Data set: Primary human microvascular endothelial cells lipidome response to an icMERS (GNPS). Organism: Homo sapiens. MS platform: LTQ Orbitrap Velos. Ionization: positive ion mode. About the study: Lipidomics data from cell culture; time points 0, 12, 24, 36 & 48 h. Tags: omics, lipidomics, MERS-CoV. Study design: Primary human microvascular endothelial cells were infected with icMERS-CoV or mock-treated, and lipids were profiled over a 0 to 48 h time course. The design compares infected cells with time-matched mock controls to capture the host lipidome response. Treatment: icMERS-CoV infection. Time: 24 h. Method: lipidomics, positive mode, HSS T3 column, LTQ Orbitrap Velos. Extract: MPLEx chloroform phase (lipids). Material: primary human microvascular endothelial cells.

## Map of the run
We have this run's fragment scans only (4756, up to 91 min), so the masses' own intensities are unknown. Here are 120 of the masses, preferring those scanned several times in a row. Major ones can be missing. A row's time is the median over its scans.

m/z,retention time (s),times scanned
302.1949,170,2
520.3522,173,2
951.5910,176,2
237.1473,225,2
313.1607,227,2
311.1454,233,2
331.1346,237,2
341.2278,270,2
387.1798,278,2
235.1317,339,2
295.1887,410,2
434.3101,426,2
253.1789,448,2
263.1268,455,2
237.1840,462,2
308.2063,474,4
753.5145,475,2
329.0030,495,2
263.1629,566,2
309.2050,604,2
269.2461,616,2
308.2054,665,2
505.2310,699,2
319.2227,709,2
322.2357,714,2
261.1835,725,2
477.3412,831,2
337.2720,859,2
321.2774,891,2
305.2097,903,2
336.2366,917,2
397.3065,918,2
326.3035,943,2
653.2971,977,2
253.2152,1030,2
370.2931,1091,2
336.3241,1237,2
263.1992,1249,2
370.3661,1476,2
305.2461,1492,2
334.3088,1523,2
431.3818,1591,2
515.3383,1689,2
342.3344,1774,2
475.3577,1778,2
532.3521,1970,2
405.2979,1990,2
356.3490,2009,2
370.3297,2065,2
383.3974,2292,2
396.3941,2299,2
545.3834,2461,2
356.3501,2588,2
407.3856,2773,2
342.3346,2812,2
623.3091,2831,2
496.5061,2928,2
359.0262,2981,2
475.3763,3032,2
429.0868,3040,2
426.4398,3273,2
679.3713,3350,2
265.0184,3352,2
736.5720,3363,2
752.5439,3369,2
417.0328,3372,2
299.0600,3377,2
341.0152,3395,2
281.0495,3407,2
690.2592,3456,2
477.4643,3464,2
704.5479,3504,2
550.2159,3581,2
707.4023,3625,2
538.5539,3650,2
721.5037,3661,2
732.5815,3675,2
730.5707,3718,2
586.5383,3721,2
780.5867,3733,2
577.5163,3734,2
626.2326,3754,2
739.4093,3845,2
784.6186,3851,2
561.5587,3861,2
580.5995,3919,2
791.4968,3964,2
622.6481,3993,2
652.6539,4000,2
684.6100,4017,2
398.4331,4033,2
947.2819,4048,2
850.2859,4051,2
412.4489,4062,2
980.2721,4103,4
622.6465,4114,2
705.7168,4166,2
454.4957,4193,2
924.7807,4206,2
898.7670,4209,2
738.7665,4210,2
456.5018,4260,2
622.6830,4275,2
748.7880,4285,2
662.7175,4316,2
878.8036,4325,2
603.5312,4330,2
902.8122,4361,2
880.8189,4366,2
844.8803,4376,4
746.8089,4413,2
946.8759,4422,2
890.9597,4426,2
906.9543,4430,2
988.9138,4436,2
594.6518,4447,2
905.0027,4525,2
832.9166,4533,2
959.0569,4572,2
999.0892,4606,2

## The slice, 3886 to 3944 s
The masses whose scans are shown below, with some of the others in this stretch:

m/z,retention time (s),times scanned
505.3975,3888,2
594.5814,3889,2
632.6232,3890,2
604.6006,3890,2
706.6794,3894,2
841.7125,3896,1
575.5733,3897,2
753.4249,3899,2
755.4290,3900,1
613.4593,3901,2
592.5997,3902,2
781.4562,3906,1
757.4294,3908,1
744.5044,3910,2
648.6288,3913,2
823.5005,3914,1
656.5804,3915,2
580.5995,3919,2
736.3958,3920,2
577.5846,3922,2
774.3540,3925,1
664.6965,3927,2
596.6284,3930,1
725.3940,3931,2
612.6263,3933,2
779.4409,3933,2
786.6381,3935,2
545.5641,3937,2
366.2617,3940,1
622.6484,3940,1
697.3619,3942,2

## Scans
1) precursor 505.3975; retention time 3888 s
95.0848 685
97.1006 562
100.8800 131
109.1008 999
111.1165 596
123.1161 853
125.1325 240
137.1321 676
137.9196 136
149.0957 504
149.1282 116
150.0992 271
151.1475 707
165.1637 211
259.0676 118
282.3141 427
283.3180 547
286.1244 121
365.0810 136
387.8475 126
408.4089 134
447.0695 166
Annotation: Ranked ion formulas (unconfirmed): C30H53N2O4+ 0.69. If right, neutral C30H52N2O4, [M+H]+. Assuming C30H53N2O4+: fragment formulas: 282.3141 C19H40N+, 165.1637 C12H21+, 151.1475 C11H19+, 149.1282 C6H17N2O2+, 149.0957 C10H13O+, 137.1321 C10H17+, 125.1325 C9H17+, 123.1161 C9H15+, 111.1165 C8H15+, 109.1008 C8H13+, 97.1006 C7H13+, 95.0848 C7H11+.

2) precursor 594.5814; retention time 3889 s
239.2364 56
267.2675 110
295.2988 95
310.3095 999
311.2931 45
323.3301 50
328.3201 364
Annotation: Likely formula C38H75NO3 ([M+H]+, ion C38H76NO3+). Estimated probability 0.97.
Peak assignments:
- 239.2364 C16H31O+
- 267.2675 C18H35O+
- 295.2988 C20H39O+
- 310.3095 C20H40NO+
- 311.2931 C20H39O2+
- 323.3301 C22H43O+
- 328.3201 C20H42NO2+
Possible structures for C38H75NO3 [M+H]+ (probability):
- 2-(octadecanoylamino)ethyl octadecanoate, CCCCCCCCCCCCCCCCCC(=O)NCCOC(=O)CCCCCCCCCCCCCCCCC: 0.18
- N-(2-hydroxyethyl)-N-octadecanoyloctadecanamide, CCCCCCCCCCCCCCCCCC(=O)N(CCO)C(=O)CCCCCCCCCCCCCCCCC: 0.03
- other: 0.79

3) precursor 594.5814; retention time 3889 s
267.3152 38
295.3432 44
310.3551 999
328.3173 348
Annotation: Ion formula C38H76NO3+; adduct and structure open. This scan alone may not settle the call. Much of the strong signal is not assigned to this ion.

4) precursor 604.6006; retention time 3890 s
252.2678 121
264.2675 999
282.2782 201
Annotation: ceramide; Cer 18:1;O2/22:0; C40H79NO3; [M+H-H2O]+.
Peak assignments:
- 252.2678 C17H34N+
- 264.2675 C18H34N+
- 282.2782 C18H36NO+

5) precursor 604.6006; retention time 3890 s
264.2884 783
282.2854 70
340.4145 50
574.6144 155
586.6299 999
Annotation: Best ion formula, uncertain: C40H78NO2+. This scan alone may not settle the call. Much of the strong signal is not assigned to this ion.

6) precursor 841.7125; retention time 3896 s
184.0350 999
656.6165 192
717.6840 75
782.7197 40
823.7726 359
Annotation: Ion formula C49H98N2O6P+; adduct and structure open. This scan alone may not settle the call.

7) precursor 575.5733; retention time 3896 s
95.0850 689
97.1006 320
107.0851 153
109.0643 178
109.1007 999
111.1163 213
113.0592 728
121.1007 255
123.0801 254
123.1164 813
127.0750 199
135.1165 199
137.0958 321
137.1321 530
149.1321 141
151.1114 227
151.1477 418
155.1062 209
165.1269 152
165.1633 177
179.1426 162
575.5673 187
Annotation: Best ion formula, uncertain: C39H75O2+. Estimated probability 0.56.
Peak assignments:
- 95.0850 C7H11+
- 97.1006 C7H13+
- 107.0851 C8H11+
- 109.0643 C7H9O+
- 109.1007 C8H13+
- 111.1163 C8H15+
- 113.0592 C6H9O2+
- 121.1007 C9H13+
- 123.0801 C8H11O+
- 123.1164 C9H15+
- 127.0750 C7H11O2+
- 135.1165 C10H15+
- 137.0958 C9H13O+
- 137.1321 C10H17+
- 149.1321 C11H17+
- 151.1114 C10H15O+
- 151.1477 C11H19+
- 155.1062 C9H15O2+
- 165.1269 C11H17O+
- 165.1633 C12H21+
- 179.1426 C12H19O+
- 575.5673 C39H75O2+ (precursor)

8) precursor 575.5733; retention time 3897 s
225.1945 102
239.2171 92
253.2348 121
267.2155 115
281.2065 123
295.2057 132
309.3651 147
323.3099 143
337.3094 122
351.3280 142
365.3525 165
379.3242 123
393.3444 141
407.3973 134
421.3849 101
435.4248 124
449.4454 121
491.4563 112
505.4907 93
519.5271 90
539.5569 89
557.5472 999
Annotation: Best ion formula, uncertain: C39H75O2+. Another ion of the same compound would help confirm this. Much of the strong signal is not assigned to this ion.

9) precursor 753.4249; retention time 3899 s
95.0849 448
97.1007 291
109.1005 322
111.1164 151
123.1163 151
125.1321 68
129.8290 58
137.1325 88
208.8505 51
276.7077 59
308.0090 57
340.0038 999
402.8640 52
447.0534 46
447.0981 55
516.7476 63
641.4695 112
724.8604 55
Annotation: By mass alone: 137.1325 C10H17+, 125.1321 C9H17+, 123.1163 C9H15+, 111.1164 C8H15+, 109.1005 C8H13+, 97.1007 C7H13+, 95.0849 C7H11+.

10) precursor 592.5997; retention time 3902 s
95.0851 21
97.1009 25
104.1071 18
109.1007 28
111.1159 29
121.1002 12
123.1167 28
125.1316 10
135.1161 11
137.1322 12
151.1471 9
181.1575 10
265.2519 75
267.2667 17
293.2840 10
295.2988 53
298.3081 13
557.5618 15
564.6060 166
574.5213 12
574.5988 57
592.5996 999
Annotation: Likely formula C39H77NO2 ([M+H]+, ion C39H78NO2+). Estimated probability 0.71.
Peak assignments:
- 95.0851 C7H11+
- 97.1009 C7H13+
- 104.1071 C5H14NO+
- 109.1007 C8H13+
- 111.1159 C8H15+
- 121.1002 C9H13+
- 123.1167 C9H15+
- 125.1316 C9H17+
- 135.1161 C10H15+
- 137.1322 C10H17+
- 151.1471 C11H19+
- 181.1575 C12H21O+
- 265.2519 C18H33O+
- 267.2667 C18H35O+
- 293.2840 C20H37O+
- 295.2988 C20H39O+
- 557.5618 C39H73O+ (H2O + NH3 lost)
- 564.6060 C38H78NO+ (CO lost)
- 592.5996 C39H78NO2+ (precursor)

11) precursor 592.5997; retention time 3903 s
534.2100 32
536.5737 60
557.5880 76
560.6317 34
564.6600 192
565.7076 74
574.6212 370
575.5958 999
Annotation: Ion formula C39H78NO2+; adduct and structure open. This scan alone may not settle the call. Estimated probability 0.96.
Peak assignments:
- 536.5737 C36H74NO+ (C3H4O lost)

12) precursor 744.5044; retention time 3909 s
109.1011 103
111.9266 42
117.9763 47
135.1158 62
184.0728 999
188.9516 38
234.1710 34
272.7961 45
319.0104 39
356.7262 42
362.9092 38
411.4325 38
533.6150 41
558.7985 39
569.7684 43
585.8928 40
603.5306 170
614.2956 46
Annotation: By mass alone: 135.1158 C10H15+, 109.1011 C8H13+.

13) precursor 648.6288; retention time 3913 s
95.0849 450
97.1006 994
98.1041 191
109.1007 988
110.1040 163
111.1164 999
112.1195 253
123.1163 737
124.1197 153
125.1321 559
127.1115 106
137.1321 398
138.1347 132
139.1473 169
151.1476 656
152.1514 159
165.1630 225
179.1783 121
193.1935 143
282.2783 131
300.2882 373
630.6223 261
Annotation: By mass alone: 165.1630 C12H21+, 151.1476 C11H19+, 139.1473 C10H19+, 137.1321 C10H17+, 127.1115 C8H15O+, 125.1321 C9H17+, 123.1163 C9H15+, 111.1164 C8H15+, 109.1007 C8H13+, 97.1006 C7H13+, 95.0849 C7H11+.

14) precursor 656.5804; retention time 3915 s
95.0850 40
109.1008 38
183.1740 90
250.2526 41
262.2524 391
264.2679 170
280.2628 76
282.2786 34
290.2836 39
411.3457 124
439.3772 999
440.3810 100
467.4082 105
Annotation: Ion formula C39H78NO6+; adduct and structure open. Estimated probability 1.00.
Peak assignments:
- 183.1740 C12H23O+
- 250.2526 C17H32N+
- 262.2524 C18H32N+
- 264.2679 C18H34N+
- 280.2628 C18H34NO+
- 411.3457 C25H47O4+
- 439.3772 C27H51O4+
- 467.4082 C29H55O4+ (C10H23NO2 lost)

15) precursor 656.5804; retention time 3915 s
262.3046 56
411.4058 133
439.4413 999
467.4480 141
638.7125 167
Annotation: Best ion formula, uncertain: C39H78NO6+. This scan alone may not settle the call.

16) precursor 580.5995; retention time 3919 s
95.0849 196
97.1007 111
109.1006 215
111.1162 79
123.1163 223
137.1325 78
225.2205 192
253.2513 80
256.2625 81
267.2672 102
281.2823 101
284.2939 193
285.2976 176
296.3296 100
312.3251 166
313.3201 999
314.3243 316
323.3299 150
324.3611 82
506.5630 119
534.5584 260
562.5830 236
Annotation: Best ion formula, uncertain: C38H78NO2+. This scan alone may not settle the call. Estimated probability 0.76.
Peak assignments:
- 95.0849 C7H11+
- 97.1007 C7H13+
- 109.1006 C8H13+
- 111.1162 C8H15+
- 123.1163 C9H15+
- 137.1325 C10H17+
- 225.2205 C15H29O+
- 253.2513 C17H33O+
- 256.2625 C16H34NO+
- 267.2672 C18H35O+
- 281.2823 C19H37O+
- 284.2939 C18H38NO+
- 296.3296 C20H42N+
- 312.3251 C20H42NO+
- 323.3299 C22H43O+
- 324.3611 C22H46N+
- 506.5630 C35H72N+ (C3H6O2 lost)
- 534.5584 C36H72NO+ (C2H6O lost)

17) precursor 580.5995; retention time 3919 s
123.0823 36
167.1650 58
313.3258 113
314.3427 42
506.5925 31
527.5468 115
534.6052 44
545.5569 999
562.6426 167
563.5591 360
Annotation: Best ion formula, uncertain: C38H78NO2+. This scan alone may not settle the call.

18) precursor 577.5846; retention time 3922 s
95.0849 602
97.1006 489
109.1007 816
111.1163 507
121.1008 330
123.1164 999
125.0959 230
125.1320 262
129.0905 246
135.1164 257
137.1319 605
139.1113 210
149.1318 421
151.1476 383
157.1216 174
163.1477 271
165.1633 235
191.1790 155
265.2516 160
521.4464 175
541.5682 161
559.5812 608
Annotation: By mass alone: 165.1633 C12H21+, 163.1477 C12H19+, 157.1216 C9H17O2+, 151.1476 C11H19+, 149.1318 C11H17+, 139.1113 C9H15O+, 137.1319 C10H17+, 135.1164 C10H15+, 129.0905 C7H13O2+, 125.1320 C9H17+, 125.0959 C8H13O+, 123.1164 C9H15+, 121.1008 C9H13+, 111.1163 C8H15+, 109.1007 C8H13+, 97.1006 C7H13+, 95.0849 C7H11+.

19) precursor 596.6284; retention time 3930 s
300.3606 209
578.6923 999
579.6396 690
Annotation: Best ion formula, uncertain: C39H82NO2+. This scan alone may not settle the call.

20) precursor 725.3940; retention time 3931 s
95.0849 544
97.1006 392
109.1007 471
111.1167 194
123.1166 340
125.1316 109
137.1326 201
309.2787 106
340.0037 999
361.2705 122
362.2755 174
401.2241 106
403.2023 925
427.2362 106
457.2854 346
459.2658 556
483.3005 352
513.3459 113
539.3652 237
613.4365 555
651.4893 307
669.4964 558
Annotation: By mass alone: 137.1326 C10H17+, 125.1316 C9H17+, 123.1166 C9H15+, 111.1167 C8H15+, 109.1007 C8H13+, 97.1006 C7H13+, 95.0849 C7H11+.

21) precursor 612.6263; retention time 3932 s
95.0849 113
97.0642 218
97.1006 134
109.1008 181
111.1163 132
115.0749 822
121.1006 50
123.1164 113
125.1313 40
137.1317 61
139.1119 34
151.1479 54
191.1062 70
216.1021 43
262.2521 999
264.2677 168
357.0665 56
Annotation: Ranked ion formulas (unconfirmed): C39H82NO3+ 0.73. Assuming C39H82NO3+: assigned product ions: 264.2677 C18H34N+, 262.2521 C18H32N+, 151.1479 C11H19+, 137.1317 C10H17+, 125.1313 C9H17+, 123.1164 C9H15+, 121.1006 C9H13+, 115.0749 C6H11O2+, 111.1163 C8H15+, 109.1008 C8H13+, 97.1006 C7H13+, 97.0642 C6H9O+, 95.0849 C7H11+.

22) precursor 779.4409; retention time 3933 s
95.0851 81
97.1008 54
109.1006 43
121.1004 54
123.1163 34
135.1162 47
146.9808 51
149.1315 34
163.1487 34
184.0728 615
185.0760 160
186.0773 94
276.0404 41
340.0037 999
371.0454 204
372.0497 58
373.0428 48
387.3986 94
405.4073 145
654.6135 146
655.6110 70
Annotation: By mass alone: 121.1004 C9H13+, 97.1008 C7H13+, 95.0851 C7H11+.

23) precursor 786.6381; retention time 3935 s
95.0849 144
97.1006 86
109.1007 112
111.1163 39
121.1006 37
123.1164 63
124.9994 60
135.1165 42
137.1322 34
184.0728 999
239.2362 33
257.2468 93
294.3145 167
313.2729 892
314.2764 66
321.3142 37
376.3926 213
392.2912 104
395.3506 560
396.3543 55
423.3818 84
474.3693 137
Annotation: A weak lead: PE O-40:2, C45H88NO7P, [M+H]+. Estimated probability 0.54.
Peak assignments:
- 95.0849 C7H11+
- 97.1006 C7H13+
- 109.1007 C8H13+
- 123.1164 C9H15+
- 124.9994 C2H6O4P+
- 135.1165 C10H15+
- 184.0728 C5H15NO4P+
- 257.2468 C16H33O2+
- 294.3145 C20H40N+
- 313.2729 C19H37O3+
- 376.3926 C26H50N+
- 392.2912 C20H43NO4P+
- 395.3506 C25H47O3+
- 423.3818 C27H51O3+
- 474.3693 C26H53NO4P+

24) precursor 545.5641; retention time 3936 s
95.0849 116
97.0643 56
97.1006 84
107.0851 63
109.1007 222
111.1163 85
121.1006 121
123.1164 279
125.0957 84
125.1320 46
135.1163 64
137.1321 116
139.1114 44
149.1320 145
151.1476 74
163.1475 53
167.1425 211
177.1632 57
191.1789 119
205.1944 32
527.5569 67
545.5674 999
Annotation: Ranked ion formulas (unconfirmed): C38H73O+ 0.89. Assuming C38H73O+: fragments: 205.1944 C15H25+, 191.1789 C14H23+, 177.1632 C13H21+, 167.1425 C11H19O+, 163.1475 C12H19+, 151.1476 C11H19+, 149.1320 C11H17+, 139.1114 C9H15O+, 137.1321 C10H17+, 135.1163 C10H15+, 125.1320 C9H17+, 125.0957 C8H13O+, 123.1164 C9H15+, 121.1006 C9H13+, 111.1163 C8H15+, 109.1007 C8H13+, 107.0851 C8H11+, 97.1006 C7H13+, 97.0643 C6H9O+, 95.0849 C7H11+.

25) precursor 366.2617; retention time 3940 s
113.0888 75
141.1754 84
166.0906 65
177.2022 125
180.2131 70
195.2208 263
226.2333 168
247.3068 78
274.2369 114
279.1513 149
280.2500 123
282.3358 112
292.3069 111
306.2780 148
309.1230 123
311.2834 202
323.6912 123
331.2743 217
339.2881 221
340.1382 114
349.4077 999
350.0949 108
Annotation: Best ion formula, uncertain: C21H36NO4+.

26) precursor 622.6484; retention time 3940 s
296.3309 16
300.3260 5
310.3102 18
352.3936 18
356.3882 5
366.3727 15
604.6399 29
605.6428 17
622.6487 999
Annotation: Ion formula C41H84NO2+; adduct and structure open. Estimated probability 0.94.
Peak assignments:
- 296.3309 C20H42N+
- 300.3260 C19H42NO+
- 310.3102 C20H40NO+
- 352.3936 C24H50N+
- 356.3882 C23H50NO+
- 366.3727 C24H48NO+
- 622.6487 C41H84NO2+ (precursor)

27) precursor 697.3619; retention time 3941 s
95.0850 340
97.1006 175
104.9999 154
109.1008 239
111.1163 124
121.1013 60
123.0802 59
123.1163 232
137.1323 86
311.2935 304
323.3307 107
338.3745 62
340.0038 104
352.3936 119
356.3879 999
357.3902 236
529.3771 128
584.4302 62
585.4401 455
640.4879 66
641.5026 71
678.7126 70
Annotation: By mass alone: 137.1323 C10H17+, 123.1163 C9H15+, 123.0802 C8H11O+, 121.1013 C9H13+, 111.1163 C8H15+, 109.1008 C8H13+, 97.1006 C7H13+, 95.0850 C7H11+.

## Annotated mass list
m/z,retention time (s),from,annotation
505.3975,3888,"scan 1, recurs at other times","no label (perhaps background, or a peak's tail)"
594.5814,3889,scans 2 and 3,probably C38H75NO3 [M+H]+
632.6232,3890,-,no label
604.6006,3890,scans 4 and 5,"Cer 18:1;O2/22:0, C40H79NO3 [M+H-H2O]+"
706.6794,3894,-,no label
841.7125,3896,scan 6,probably C49H98N2O6P+
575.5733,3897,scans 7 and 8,tentatively C39H75O2+
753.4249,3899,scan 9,no label
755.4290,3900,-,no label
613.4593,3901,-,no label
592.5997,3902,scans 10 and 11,probably C39H77NO2 [M+H]+
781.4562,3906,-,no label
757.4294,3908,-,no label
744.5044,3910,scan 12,no label
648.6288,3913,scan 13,no label
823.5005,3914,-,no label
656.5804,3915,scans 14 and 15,C39H78NO6+
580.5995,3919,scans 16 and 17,tentatively C38H78NO2+
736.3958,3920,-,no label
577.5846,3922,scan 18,no label
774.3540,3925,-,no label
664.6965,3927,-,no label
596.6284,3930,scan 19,tentatively C39H82NO2+
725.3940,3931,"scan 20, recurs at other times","no label (perhaps background, or a peak's tail)"
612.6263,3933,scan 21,no label
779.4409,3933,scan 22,no label
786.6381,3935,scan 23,"tentatively PE O-40:2, C45H88NO7P [M+H]+"
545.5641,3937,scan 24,no label
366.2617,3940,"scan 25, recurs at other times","tentatively C21H36NO4+ (perhaps background, or a peak's tail)"
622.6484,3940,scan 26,C41H84NO2+
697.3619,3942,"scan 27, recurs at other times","no label (perhaps background, or a peak's tail)"